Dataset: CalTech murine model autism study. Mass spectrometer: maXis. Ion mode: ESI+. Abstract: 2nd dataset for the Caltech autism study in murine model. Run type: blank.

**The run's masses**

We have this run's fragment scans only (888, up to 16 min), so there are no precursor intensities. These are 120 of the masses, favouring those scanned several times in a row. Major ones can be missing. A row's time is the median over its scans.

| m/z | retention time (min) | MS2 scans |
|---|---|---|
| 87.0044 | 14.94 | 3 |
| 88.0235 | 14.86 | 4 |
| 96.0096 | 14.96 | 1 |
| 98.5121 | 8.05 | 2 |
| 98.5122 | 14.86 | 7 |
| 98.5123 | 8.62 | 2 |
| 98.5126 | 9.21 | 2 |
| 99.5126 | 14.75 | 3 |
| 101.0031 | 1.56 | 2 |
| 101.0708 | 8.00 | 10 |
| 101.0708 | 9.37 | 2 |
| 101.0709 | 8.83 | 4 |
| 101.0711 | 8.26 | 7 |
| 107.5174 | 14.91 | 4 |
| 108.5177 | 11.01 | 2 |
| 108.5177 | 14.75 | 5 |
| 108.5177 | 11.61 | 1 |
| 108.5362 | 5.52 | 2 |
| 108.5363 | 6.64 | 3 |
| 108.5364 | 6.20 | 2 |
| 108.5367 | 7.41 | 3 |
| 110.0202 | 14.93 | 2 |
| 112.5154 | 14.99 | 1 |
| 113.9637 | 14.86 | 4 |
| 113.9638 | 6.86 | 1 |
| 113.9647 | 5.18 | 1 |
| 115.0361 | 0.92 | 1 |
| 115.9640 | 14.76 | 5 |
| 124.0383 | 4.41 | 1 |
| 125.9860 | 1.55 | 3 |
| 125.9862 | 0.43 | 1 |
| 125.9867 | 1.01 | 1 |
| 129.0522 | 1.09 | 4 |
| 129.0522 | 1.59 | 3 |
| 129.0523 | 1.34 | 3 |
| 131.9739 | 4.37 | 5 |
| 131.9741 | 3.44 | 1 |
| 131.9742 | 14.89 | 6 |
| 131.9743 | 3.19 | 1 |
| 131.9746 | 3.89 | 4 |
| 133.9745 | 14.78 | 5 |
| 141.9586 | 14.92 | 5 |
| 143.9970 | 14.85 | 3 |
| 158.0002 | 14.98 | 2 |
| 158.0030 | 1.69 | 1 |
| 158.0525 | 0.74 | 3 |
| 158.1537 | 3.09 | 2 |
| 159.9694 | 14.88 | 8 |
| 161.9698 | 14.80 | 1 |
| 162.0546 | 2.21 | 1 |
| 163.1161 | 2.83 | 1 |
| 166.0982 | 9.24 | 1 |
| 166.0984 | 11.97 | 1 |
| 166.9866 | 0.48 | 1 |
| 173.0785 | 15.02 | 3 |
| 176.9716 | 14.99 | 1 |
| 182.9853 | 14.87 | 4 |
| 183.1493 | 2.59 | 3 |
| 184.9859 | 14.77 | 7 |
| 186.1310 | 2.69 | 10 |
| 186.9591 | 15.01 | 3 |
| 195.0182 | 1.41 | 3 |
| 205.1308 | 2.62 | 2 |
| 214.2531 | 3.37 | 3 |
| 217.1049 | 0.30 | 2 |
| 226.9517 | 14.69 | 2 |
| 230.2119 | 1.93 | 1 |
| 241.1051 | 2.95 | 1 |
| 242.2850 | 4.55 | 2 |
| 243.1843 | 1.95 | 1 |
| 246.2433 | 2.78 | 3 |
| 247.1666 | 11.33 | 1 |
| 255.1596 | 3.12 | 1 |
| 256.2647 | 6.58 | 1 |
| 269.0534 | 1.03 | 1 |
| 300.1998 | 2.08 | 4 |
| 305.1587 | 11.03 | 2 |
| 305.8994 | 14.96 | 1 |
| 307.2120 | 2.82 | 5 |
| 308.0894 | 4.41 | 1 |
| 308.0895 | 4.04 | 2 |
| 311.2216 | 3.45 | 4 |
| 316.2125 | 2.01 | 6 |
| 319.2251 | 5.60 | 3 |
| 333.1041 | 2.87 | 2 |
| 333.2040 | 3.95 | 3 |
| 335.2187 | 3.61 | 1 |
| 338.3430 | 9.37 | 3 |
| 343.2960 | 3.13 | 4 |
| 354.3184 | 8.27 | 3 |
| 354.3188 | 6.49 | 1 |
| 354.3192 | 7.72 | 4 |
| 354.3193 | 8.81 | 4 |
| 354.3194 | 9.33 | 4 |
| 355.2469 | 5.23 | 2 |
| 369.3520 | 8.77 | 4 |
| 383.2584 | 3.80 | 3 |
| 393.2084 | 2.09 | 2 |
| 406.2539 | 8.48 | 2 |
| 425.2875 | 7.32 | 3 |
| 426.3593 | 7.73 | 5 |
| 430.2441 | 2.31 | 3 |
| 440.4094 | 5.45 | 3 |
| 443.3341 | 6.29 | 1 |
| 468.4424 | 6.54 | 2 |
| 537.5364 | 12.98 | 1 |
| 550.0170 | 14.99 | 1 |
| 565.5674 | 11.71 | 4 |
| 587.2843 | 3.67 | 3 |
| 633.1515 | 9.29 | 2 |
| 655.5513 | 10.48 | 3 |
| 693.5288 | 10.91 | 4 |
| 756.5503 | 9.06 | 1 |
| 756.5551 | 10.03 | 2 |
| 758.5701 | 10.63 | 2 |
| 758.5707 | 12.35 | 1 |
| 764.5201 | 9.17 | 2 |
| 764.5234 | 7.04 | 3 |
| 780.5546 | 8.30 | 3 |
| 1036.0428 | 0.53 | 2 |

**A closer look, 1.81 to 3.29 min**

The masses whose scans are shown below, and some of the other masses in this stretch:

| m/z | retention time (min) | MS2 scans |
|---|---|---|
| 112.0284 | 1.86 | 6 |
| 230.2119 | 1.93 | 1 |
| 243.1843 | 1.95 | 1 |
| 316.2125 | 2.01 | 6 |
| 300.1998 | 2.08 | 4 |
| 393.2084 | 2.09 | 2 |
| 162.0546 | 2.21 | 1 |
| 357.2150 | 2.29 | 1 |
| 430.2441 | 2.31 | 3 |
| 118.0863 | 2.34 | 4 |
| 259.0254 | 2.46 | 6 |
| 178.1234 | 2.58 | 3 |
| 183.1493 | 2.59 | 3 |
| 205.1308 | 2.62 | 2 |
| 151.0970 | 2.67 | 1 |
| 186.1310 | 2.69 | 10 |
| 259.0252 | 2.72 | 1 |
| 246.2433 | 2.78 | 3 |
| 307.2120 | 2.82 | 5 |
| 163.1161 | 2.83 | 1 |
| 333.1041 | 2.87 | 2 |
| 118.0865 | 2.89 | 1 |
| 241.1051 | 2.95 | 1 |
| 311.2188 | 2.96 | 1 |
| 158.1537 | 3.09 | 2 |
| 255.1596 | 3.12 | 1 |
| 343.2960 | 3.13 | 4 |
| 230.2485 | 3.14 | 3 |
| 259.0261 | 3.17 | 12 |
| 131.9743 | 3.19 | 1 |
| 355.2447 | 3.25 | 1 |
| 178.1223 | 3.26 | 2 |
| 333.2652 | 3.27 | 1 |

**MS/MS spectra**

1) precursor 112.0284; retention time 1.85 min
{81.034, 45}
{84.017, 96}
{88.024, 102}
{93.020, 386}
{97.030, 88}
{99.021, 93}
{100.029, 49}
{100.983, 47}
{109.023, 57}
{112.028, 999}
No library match. No formula scored well.

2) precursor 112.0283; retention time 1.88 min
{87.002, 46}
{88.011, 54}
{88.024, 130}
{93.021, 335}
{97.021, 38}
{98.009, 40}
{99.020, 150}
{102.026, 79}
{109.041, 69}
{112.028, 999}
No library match. No formula scored well.

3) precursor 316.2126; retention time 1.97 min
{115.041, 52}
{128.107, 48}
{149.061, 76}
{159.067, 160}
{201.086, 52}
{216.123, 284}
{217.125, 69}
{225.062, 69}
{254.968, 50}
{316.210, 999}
Best ion formula, uncertain: C16H30NO5+. A better scan would help confirm this.

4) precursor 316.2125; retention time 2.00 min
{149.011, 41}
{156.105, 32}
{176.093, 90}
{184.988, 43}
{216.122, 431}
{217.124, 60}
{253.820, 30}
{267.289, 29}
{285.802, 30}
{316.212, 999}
[M+H]+ of C16H29NO5; best candidate, uncertain: COC(=O)CCC(=O)OCCN1C(C)(C)CC(O)CC1(C)C. A better scan would help confirm this. Confidence 0.54.
Ranked candidates for C16H29NO5 [M+H]+:
- COC(=O)CCC(=O)OCCN1C(C)(C)CC(O)CC1(C)C: 0.54
- C=C(CC(=O)OC)OOCCN1C(C)(C)CC(O)CC1(C)C: 0.05
- none of these: 0.41

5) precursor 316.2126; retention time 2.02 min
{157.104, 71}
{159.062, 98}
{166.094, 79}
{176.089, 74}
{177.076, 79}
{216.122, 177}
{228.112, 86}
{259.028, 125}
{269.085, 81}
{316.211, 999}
Best ion formula, uncertain: C16H30NO5+. A better scan would help confirm this.

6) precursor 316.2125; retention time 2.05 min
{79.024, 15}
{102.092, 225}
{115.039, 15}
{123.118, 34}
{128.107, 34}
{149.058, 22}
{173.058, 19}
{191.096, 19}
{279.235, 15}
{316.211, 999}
Best ion formula, uncertain: C16H30NO5+. A better scan would help confirm this. Confidence 0.75.
Ranked candidates for C16H29NO5 [M+H]+:
- COC(=O)CCC(=O)OCCN1C(C)(C)CC(O)CC1(C)C: 0.15
- C=C(CC(=O)OC)OOCCN1C(C)(C)CC(O)CC1(C)C: 0.10
- none of these: 0.75

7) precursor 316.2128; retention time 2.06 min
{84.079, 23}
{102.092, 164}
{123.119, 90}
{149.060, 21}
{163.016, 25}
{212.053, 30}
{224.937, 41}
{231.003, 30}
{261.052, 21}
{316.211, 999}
Best ion formula, uncertain: C16H30NO5+. A better scan would help confirm this.

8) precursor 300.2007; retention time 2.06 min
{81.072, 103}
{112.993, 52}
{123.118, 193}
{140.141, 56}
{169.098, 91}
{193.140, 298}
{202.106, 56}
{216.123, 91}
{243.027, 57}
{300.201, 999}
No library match. No formula scored well. By mass alone: 123.118 C9H15+.

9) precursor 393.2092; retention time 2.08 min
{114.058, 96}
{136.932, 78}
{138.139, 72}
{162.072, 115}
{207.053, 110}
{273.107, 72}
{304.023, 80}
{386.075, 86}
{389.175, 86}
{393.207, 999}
Ion formula C16H34NaO9+; adduct and structure open. This ion alone may not settle the call.

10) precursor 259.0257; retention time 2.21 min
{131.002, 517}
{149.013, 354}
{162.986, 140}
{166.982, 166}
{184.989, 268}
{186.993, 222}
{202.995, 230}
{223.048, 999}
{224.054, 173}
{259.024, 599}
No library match. No formula scored well. Mass differences fit HCl to 223.048.

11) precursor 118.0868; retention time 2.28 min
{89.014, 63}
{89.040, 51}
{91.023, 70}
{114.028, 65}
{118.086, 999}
Ion formula C5H12NO2+; adduct and structure open. A better scan would help confirm this.

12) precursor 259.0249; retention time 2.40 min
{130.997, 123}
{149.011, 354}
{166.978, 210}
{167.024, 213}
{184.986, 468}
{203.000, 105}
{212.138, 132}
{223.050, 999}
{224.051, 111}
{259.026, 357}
Likely metal adduct ion. Confidence 0.63.

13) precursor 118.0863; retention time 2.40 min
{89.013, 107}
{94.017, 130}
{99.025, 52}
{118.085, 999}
Best ion formula, uncertain: C5H12NO2+.

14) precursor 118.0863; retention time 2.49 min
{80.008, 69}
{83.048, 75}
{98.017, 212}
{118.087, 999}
Best ion formula, uncertain: C5H12NO2+.

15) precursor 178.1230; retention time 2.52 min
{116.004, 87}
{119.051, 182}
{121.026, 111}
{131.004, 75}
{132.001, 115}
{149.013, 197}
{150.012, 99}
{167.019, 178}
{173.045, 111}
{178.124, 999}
Best ion formula, uncertain: C11H16NO+. A better scan would help confirm this.

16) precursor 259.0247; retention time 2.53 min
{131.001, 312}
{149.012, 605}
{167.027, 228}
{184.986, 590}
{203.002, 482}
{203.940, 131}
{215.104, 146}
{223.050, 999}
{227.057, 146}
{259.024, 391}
Likely metal adduct ion. Confidence 0.63.

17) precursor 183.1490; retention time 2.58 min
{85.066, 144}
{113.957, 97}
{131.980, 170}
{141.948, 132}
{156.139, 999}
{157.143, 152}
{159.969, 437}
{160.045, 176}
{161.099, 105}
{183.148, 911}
Ion formula C10H19N2O+; adduct and structure open. A better scan would help confirm this.

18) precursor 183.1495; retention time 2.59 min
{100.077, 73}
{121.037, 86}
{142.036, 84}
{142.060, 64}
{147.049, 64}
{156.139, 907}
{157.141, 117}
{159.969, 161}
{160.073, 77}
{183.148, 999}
Ion formula C10H19N2O+; adduct and structure open. A better scan would help confirm this.

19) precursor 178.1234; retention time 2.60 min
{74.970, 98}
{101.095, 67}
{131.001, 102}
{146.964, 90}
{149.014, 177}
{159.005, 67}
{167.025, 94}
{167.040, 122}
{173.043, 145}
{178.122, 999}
Best ion formula, uncertain: C11H16NO+. A better scan would help confirm this.

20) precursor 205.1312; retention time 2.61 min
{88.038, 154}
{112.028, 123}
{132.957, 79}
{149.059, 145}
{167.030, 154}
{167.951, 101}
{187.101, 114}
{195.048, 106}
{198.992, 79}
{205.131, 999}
Ion formula C10H18N2NaO+; adduct and structure open. A better scan would help confirm this.

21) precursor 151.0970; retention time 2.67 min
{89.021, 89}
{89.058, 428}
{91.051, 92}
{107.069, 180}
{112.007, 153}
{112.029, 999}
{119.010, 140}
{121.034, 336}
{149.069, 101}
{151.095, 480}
Best ion formula, uncertain: C6H15O4+. Some main peaks are unassigned, so the spectrum may be mixed.

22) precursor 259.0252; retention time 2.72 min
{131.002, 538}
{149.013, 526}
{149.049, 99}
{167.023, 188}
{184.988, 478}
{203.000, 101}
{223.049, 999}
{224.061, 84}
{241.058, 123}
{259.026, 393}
Likely metal adduct ion. Confidence 0.63.

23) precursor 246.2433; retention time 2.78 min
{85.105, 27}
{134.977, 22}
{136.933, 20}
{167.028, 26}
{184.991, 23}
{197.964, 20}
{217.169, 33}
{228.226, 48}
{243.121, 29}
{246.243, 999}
Best ion formula, uncertain: C14H32NO2+. A better scan would help confirm this.

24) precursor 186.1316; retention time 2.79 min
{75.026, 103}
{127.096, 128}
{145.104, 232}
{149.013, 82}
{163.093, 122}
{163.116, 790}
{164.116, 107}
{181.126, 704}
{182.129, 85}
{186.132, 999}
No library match. No formula scored well.

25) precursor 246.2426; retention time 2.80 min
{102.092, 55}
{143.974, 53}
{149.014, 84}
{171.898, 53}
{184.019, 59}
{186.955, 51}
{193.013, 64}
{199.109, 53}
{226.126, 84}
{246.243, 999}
Best ion formula, uncertain: C14H32NO2+.

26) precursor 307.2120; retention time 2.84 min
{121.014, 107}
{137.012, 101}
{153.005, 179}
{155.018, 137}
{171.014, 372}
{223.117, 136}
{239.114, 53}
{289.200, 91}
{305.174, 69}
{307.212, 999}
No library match. No formula scored well. Mass differences fit H2O to 289.200.

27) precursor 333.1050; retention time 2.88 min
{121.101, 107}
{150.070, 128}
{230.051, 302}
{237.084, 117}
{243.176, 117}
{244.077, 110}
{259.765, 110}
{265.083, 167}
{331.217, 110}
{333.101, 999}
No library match. No formula scored well. By mass alone: 121.101 C9H13+.

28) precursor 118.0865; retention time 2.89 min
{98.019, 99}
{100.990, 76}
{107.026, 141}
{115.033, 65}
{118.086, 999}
Best ion formula, uncertain: C5H12NO2+.

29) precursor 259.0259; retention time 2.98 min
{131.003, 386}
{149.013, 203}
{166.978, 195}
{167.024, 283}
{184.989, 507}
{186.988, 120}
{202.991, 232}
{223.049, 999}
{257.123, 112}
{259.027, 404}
Likely metal adduct ion. Confidence 0.63.

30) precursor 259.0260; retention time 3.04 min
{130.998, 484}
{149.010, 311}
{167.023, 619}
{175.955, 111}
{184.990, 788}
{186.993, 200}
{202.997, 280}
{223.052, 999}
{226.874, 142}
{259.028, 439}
Likely metal adduct ion. Confidence 0.63.

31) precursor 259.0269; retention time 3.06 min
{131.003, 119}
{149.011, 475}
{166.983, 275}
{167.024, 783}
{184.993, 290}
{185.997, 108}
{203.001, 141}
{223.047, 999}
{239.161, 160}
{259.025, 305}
Likely metal adduct ion. Confidence 0.63.

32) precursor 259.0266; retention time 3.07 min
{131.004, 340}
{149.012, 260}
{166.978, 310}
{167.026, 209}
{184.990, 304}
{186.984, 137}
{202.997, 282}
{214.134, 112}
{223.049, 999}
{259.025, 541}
Likely iron adduct ion: FeC9H15O5+. Confidence 0.80.

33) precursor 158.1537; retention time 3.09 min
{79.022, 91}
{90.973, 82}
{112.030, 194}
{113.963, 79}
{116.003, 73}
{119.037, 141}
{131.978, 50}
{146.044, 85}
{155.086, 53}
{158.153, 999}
Best ion formula, uncertain: C9H20NO+.

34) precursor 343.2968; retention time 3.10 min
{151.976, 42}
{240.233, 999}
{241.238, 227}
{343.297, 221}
Ion formula C19H39N2O3+; adduct and structure open. Confidence 0.97. Likely class: Carboxylic acids and derivatives.

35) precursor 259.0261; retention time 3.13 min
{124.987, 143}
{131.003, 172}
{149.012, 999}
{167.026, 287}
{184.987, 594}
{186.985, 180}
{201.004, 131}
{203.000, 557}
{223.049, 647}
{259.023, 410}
Likely iron adduct ion: FeC9H15O5+. A better scan would help confirm this. Confidence 0.78.

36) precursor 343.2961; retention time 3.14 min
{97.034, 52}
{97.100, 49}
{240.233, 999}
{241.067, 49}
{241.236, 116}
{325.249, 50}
Peaks explained: 240.233 C15H30NO+, 97.100 C7H13+. Best ion formula, uncertain: C19H39N2O3+. Confidence 0.90. Likely class: Carboxylic acids and derivatives.

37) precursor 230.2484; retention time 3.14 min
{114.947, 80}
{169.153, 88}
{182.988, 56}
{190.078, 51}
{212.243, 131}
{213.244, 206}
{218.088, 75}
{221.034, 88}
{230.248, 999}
Best ion formula, uncertain: C14H32NO+.

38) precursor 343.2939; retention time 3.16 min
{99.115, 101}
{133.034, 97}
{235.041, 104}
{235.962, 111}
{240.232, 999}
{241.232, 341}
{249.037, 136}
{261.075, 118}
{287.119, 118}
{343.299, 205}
Best ion formula, uncertain: C19H39N2O3+.

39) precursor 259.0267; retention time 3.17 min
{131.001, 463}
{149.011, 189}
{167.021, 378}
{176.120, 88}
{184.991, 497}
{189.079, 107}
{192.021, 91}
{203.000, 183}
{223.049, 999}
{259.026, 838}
Assigned ions: 223.049 C13H7N2O2+, 192.021 C10H7ClNO+. Best ion formula, uncertain: C13H8ClN2O2+. Confidence 0.59.

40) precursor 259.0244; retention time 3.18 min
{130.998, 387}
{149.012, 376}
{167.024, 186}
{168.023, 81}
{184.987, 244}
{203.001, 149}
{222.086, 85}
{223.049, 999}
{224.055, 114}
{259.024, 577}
Likely iron adduct ion: FeC9H15O5+. A better scan would help confirm this. Confidence 0.76.

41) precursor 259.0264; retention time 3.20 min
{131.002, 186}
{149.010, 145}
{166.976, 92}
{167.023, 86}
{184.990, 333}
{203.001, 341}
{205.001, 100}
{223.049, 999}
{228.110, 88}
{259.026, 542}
Best ion formula, uncertain: C13H8ClN2O2+. Confidence 0.57.

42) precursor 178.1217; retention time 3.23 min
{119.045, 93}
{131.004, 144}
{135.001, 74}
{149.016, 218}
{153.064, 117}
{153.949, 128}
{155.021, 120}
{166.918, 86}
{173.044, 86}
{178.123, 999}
Best ion formula, uncertain: C11H16NO+. A better scan would help confirm this.

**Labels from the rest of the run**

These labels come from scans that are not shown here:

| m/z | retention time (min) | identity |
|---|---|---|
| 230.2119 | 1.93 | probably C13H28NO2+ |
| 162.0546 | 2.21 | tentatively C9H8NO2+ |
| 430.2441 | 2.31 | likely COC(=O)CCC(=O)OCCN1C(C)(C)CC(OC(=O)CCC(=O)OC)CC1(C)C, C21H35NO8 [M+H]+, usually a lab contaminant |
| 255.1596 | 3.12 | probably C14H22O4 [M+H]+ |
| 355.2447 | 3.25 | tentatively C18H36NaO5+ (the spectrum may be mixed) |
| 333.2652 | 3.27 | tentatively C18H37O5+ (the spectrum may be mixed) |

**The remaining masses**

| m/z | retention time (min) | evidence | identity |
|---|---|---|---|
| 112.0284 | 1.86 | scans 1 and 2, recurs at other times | unknown (perhaps background, or a peak's tail) |
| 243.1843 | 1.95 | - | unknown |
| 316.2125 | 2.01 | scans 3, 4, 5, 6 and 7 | tentatively COC(=O)CCC(=O)OCCN1C(C)(C)CC(O)CC1(C)C, C16H29NO5 [M+H]+, usually a lab contaminant |
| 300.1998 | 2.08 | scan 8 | unknown |
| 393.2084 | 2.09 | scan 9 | probably C16H34NaO9+ |
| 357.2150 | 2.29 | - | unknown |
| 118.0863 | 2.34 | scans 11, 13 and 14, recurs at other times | probably C5H12NO2+ (perhaps background, or a peak's tail) |
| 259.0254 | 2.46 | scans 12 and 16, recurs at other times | probably a metal adduct ion (perhaps background, or a peak's tail) |
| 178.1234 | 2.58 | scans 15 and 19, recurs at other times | tentatively C11H16NO+ (perhaps background, or a peak's tail) |
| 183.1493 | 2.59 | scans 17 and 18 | probably C10H19N2O+ |
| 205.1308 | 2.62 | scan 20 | probably C10H18N2NaO+ |
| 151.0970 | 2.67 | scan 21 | tentatively C6H15O4+ (the spectrum may be mixed) |
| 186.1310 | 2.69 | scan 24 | unknown |
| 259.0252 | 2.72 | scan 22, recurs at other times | probably a metal adduct ion (perhaps background, or a peak's tail) |
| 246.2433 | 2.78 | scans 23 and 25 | tentatively C14H32NO2+ |
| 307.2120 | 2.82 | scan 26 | unknown |
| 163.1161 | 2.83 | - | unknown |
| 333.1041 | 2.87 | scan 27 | unknown |
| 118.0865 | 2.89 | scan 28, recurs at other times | tentatively C5H12NO2+ (perhaps background, or a peak's tail) |
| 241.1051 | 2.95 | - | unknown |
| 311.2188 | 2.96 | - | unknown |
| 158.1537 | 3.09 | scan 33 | tentatively C9H20NO+ |
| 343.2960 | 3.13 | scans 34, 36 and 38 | C19H39N2O3+ |
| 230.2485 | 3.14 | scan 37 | tentatively C14H32NO+ |
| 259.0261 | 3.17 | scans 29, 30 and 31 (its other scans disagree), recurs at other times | probably a metal adduct ion (perhaps background, or a peak's tail) |
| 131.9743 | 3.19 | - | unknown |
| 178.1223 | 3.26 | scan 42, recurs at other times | tentatively C11H16NO+ (perhaps background, or a peak's tail) |